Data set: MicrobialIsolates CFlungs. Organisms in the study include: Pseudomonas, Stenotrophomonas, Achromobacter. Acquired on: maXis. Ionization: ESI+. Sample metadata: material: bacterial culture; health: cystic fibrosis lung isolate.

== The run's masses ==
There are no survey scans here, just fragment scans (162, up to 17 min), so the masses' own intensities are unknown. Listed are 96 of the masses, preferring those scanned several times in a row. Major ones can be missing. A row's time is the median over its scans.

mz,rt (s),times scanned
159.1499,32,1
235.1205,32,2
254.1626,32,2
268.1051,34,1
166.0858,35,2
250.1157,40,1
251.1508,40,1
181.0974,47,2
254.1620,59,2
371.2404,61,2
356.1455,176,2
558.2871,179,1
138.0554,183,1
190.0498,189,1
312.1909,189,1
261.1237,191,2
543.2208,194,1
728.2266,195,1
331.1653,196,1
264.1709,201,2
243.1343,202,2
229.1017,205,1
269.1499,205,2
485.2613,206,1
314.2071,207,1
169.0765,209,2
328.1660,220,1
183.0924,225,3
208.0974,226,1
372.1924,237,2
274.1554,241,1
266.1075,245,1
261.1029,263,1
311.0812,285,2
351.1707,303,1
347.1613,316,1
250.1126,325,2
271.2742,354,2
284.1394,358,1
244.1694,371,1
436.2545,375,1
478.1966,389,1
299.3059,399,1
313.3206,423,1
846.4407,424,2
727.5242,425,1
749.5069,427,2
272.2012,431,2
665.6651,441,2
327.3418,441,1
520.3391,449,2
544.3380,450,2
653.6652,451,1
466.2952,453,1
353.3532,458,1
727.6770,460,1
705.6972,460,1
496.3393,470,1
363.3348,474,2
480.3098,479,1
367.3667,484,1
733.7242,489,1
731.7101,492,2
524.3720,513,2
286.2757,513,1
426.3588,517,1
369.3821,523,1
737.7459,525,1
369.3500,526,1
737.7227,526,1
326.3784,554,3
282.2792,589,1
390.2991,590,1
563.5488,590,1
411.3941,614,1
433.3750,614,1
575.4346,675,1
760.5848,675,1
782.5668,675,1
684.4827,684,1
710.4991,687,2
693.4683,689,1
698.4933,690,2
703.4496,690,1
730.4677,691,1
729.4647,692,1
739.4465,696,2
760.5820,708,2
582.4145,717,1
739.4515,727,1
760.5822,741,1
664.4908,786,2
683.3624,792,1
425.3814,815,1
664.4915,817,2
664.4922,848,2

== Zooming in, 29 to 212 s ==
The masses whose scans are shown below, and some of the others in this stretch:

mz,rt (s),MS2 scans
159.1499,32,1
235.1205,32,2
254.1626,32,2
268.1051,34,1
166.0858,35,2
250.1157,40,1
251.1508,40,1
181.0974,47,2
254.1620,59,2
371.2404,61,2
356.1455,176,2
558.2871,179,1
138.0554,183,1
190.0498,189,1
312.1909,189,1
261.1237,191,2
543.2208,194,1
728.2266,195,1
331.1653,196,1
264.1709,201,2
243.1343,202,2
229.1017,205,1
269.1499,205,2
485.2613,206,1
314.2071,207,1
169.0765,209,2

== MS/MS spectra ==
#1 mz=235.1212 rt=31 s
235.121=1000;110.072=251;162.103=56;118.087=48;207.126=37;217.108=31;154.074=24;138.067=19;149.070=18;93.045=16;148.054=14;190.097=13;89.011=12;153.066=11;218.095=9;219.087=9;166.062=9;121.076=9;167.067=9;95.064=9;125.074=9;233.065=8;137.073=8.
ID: Ion formula C11H15N4O2+; adduct and structure open. Estimated probability 1.00.
Peak formulas, by exact mass: 93.045: C5H5N2+ (loss of C6H10N2O2); 110.072: C5H8N3+ (loss of C6H7NO2); 118.087: C5H12NO2+ (loss of C6H3N3); 138.067: C6H8N3O+ (loss of C5H7NO); 149.070: C8H9N2O+ (loss of C3H6N2O); 153.066: C7H9N2O2+ (loss of C4H6N2); 162.103: C9H12N3+ (loss of C2H3NO2); 190.097: C10H12N3O+ (loss of CH3NO); 217.108: C11H13N4O+ (loss of H2O); 235.121: precursor

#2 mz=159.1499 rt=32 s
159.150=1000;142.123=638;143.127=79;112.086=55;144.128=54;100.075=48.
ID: C8H19N2O+; most likely C8H18N2O as [M+H]+. No structure assigned. Estimated probability 0.95.
Peak formulas, by exact mass: 100.075: C5H10NO+ (loss of C3H9N); 142.123: C8H16NO+ (loss of NH3); 159.150: precursor
Structure candidates for C8H18N2O [M+H]+, most likely first: 0.11 N-(2-aminoethyl)hexanamide, CCCCCC(=O)NCCN; 0.05 putrescine-C4:0, CCCC(=O)NCCCCN; 0.04 N-isobutyrylputrescine, CC(C)C(=O)NCCCCN; 0.80 not listed

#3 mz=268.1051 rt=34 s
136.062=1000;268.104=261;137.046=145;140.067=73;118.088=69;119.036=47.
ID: Likely Adenosine, Nc1ncnc2c1ncn2C1OC(CO)C(O)C1O (C10H13N5O4, [M+H]+). Estimated probability 0.83.
Peak formulas, by exact mass: 119.036: C5H3N4+ (loss of C5H11NO4); 136.062: C5H6N5+ protonated adenine; 137.046: C5H5N4O+ (loss of C5H9NO3); 268.104: precursor
Structure candidates for C10H13N5O4 [M+H]+, most likely first: 0.83 Adenosine, Nc1ncnc2c1ncn2C1OC(CO)C(O)C1O; 0.17 not listed

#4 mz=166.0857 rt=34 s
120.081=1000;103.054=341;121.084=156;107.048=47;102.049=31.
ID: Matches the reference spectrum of Phenylalanine. Formula C9H11NO2, ion [M+H]+, structure NC(Cc1ccccc1)C(=O)O.
Peak formulas, by exact mass: 103.054: C8H7+ (loss of CH5NO2); 107.048: C7H7O+ (loss of C2H5NO); 120.081: C8H10N+ (loss of CH2O2)

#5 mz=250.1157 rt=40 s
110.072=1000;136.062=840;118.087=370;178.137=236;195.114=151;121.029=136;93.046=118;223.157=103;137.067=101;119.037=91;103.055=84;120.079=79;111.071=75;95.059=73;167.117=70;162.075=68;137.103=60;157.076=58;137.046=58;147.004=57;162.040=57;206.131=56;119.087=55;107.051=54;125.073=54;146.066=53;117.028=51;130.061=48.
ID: Low-mass fragments fit 118.087 C5H12NO2+. No formula scored well. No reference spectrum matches.

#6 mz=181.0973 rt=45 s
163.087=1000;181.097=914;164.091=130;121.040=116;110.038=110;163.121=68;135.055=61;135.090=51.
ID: Ion formula C9H13N2O2+; adduct and structure open. Estimated probability 1.00.
Peak formulas, by exact mass: 121.040: C6H5N2O+ (loss of C3H8O); 135.055: C7H7N2O+ (loss of C2H6O); 163.087: C9H11N2O+ (loss of H2O); 181.097: precursor

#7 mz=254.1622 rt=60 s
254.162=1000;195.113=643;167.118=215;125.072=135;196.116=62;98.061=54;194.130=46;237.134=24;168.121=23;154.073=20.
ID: C11H20N5O2+; most likely C11H19N5O2 as [M+H]+. No structure assigned. Estimated probability 0.96. Class: Carboxylic acids and derivatives.
Peak formulas, by exact mass: 98.061: C5H8NO+ (loss of C6H12N4O); 125.072: C6H9N2O+ (loss of C5H11N3O); 167.118: C9H15N2O+ (loss of C2H5N3O); 194.130: C10H16N3O+ (loss of CH4N2O); 195.113: C10H15N2O2+ (loss of CH5N3); 254.162: precursor
Structure candidates for C11H19N5O2 [M+H]+, most likely first: 0.35 Verpacamide A, NC(N)=NCCCC1NC(=O)C2CCCN2C1=O; 0.65 not listed

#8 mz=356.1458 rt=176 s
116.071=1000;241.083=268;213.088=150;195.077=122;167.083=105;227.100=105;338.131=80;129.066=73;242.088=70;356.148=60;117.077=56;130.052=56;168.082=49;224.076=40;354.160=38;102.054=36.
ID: Low-mass fragments fit 116.071 C5H10NO2+. Formula candidates: C15H22N3O7+ 0.40. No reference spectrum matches.

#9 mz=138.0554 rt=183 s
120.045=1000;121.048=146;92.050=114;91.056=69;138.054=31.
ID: Ion formula C7H8NO2+; adduct and structure open. Estimated probability 1.00.
Peak formulas, by exact mass: 92.050: C6H6N+ (loss of CH2O2); 120.045: C7H6NO+ (loss of H2O); 138.054: precursor

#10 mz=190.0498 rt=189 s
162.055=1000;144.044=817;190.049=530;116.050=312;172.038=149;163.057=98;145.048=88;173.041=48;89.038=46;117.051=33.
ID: [M+H]+ of Kynurenic acid (C10H7NO3); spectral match. O=C(O)c1cc(O)c2ccccc2n1.
Peak formulas, by exact mass: 89.038: C7H5+ (loss of C3H3NO3); 116.050: C8H6N+ (loss of C2H2O3); 144.044: C9H6NO+ (loss of CH2O2); 162.055: C9H8NO2+ (loss of CO); 172.038: C10H6NO2+ (loss of H2O); 190.049: precursor

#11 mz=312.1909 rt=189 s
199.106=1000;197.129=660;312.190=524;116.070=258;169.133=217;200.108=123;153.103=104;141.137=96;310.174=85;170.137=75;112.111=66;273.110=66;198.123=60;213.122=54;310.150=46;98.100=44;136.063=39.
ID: C15H26N3O4+; most likely C15H25N3O4 as [M+H]+. No structure assigned. Estimated probability 0.84. Class: Carboxylic acids and derivatives.
Peak formulas, by exact mass: 112.111: C7H14N+; 116.070: C5H10NO2+ (loss of C10H16N2O2); 141.137: C8H17N2+ (loss of C7H9NO4); 153.103: C8H13N2O+ (loss of C7H13NO3); 169.133: C9H17N2O+ (loss of C6H9NO3); 197.129: C10H17N2O2+ (loss of C5H9NO2); 198.123: C9H16N3O2+ (loss of C6H10O2); 199.106: C9H15N2O3+ (loss of C6H11NO); 213.122: C10H17N2O3+ (loss of C5H9NO); 312.190: precursor
Structure candidates for C15H25N3O4 [M+H]+, most likely first: 0.14 CC(C)CC1NC(C)N(CC(=O)N2CCCC2C(=O)O)C1=O (in silico); 0.03 CC=C(NC(=O)C(N)CC(C)C)C(=O)N1CCCC1C(=O)O (in silico); 0.83 not listed

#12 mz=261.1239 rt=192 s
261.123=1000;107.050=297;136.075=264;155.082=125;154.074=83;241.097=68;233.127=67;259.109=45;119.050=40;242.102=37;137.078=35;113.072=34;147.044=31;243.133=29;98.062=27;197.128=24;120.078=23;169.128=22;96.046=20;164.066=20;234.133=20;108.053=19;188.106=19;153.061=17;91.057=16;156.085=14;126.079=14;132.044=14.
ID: [M+H]+ of C14H16N2O3. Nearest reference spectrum cyclo(tyrosyl-prolyl), O=C1C(Cc2ccc(O)cc2)N=C(O)C2CCCN12; the fit is partial, so an isomer is as likely.
Peak formulas, by exact mass: 98.062: C5H8NO+ (loss of C9H9NO2); 107.050: C7H7O+ (loss of C7H10N2O2); 113.072: C5H9N2O+ (loss of C9H8O2); 119.050: C8H7O+ (loss of C6H10N2O2); 136.075: C8H10NO+ (loss of C6H7NO2); 147.044: C9H7O2+ (loss of C5H10N2O); 155.082: C7H11N2O2+ (loss of C7H6O); 188.106: C12H14NO+ (loss of C2H3NO2); 233.127: C13H17N2O2+ (loss of CO); 261.123: precursor

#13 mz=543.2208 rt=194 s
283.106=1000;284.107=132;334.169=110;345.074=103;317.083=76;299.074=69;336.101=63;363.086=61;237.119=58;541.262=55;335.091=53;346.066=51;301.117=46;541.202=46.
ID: Comes out with scan 12, and together they fit one molecule, C14H16N2O3, as [M+H]+ there and [2M+Na]+ here. So this ion is probably C28H32N4NaO6+.
Peak formulas, by exact mass: 299.074: C12H12N4NaO4+; 346.066: C18H13NNaO5+ (loss of C10H19N3O)

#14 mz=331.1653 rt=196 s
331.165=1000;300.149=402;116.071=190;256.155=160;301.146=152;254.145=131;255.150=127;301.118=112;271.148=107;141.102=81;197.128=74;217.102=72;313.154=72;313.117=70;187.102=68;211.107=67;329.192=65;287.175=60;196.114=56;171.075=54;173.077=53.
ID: Mass differences fit H2O to 313.154, CO2 to 287.175. Low-mass fragments fit 116.071 C5H10NO2+. No formula scored well. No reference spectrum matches.

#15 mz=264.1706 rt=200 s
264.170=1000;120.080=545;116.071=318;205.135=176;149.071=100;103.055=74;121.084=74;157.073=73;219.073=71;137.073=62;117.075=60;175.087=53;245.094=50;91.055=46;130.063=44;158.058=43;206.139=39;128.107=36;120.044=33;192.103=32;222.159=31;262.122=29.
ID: Low-mass fragments fit 116.071 C5H10NO2+, 103.055 C8H7+, 91.055 C7H7+. Formula candidates: C14H22N3O2+ 0.27. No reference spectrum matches.

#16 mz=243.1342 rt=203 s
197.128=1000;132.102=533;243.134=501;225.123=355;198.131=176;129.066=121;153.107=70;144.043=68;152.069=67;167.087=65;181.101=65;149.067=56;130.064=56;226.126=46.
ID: Ion formula C11H19N2O4+; adduct and structure open. Estimated probability 1.00. Class: Carboxylic acids and derivatives.
Peak formulas, by exact mass: 129.066: C5H9N2O2+ (loss of C6H10O2); 130.064: C9H8N+; 132.102: C6H14NO2+ (loss of C5H5NO2); 144.043: C9H6NO+; 197.128: C10H17N2O2+ (loss of CH2O2); 225.123: C11H17N2O3+ (loss of H2O); 243.134: precursor

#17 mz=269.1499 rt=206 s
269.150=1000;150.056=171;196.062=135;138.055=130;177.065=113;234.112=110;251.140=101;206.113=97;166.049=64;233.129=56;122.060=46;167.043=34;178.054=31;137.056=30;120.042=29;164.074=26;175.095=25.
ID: Ion C13H21N2O4+; neutral C13H20N2O4, RDBE 5; structure open.
Peak formulas, by exact mass: 122.060: C7H8NO+ (loss of C6H13NO3); 137.056: C3H9N2O4+ (loss of C10H12); 138.055: C7H8NO2+ (loss of C6H13NO2); 150.056: C8H8NO2+ (loss of C5H13NO2); 166.049: C8H8NO3+ (loss of C5H13NO); 175.095: C8H15O4+ (loss of C5H6N2); 196.062: C9H10NO4+ (loss of C4H11N); 233.129: C13H17N2O2+ (loss of 2 H2O); 234.112: C13H16NO3+ (loss of H2O + NH3); 251.140: C13H19N2O3+ (loss of H2O); 269.150: precursor

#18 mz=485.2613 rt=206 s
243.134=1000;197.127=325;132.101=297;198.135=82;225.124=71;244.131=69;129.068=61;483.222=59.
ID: Ion formula probably C22H37N4O8+. Estimated probability 0.90.
Peak formulas, by exact mass: 197.127: C10H17N2O2+; 225.124: C11H17N2O3+; 243.134: C11H19N2O4+

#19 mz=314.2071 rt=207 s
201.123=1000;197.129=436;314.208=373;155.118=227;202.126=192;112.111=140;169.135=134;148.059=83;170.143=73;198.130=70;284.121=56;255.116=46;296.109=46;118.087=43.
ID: Ion formula C15H28N3O4+; adduct and structure open. Estimated probability 0.99.
Peak formulas, by exact mass: 112.111: C7H14N+; 118.087: C5H12NO2+ (loss of C10H16N2O2); 148.059: C5H10NO4+ (loss of C10H18N2); 155.118: C8H15N2O+ (loss of C7H13NO3); 169.135: C9H17N2O+ (loss of C6H11NO3); 197.129: C10H17N2O2+ (loss of C5H11NO2); 201.123: C9H17N2O3+ (loss of C6H11NO); 314.208: precursor

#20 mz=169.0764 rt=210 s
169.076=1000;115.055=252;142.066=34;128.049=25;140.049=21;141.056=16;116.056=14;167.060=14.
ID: [M+H]+ of Norharman (C11H8N2); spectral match. c1ccc2c(c1)[nH]c1cnccc12 The isomer Carboline (c1ccc2c(c1)[nH]c1ncccc12) fits about as well.
Peak formulas, by exact mass: 115.055: C9H7+ (loss of C2H2N2); 128.049: C9H6N+ (loss of C2H3N); 140.049: C10H6N+ (loss of CH3N); 142.066: C10H8N+ (loss of HCN); 169.076: precursor

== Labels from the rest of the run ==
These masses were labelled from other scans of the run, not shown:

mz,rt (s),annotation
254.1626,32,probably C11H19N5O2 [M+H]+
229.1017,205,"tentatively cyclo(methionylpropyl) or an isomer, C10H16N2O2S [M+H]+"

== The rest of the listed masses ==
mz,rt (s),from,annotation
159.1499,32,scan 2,probably C8H18N2O [M+H]+
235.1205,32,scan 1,C11H15N4O2+
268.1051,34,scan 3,"likely Adenosine, C10H13N5O4 [M+H]+"
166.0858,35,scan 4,"putatively Phenylalanine, C9H11NO2 [M+H]+"
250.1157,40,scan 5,unknown
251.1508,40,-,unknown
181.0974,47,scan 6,C9H13N2O2+
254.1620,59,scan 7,probably C11H19N5O2 [M+H]+
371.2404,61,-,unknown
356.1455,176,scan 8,unknown
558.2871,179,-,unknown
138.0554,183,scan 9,C7H8NO2+
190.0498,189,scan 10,"putatively Kynurenic acid, C10H7NO3 [M+H]+"
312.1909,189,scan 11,probably C15H25N3O4 [M+H]+
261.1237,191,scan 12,"tentatively cyclo(tyrosyl-prolyl) or an isomer, C14H16N2O3 [M+H]+"
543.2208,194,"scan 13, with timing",probably [2M+Na]+ of the molecule that gives 261.1237 (tentatively cyclo(tyrosyl-prolyl) or an isomer)
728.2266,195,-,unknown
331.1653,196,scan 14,unknown
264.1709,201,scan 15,unknown
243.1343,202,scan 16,C11H19N2O4+
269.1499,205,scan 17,C13H21N2O4+
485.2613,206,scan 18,tentatively C22H37N4O8+
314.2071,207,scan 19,C15H28N3O4+
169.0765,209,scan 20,"putatively Norharman or an isomer, C11H8N2 [M+H]+"

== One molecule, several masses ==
- At 191 s, 2 masses probably come from one molecule, tentatively cyclo(tyrosyl-prolyl) or an isomer (C14H16N2O3): 261.1237 [M+H]+ and 543.2208 [2M+Na]+.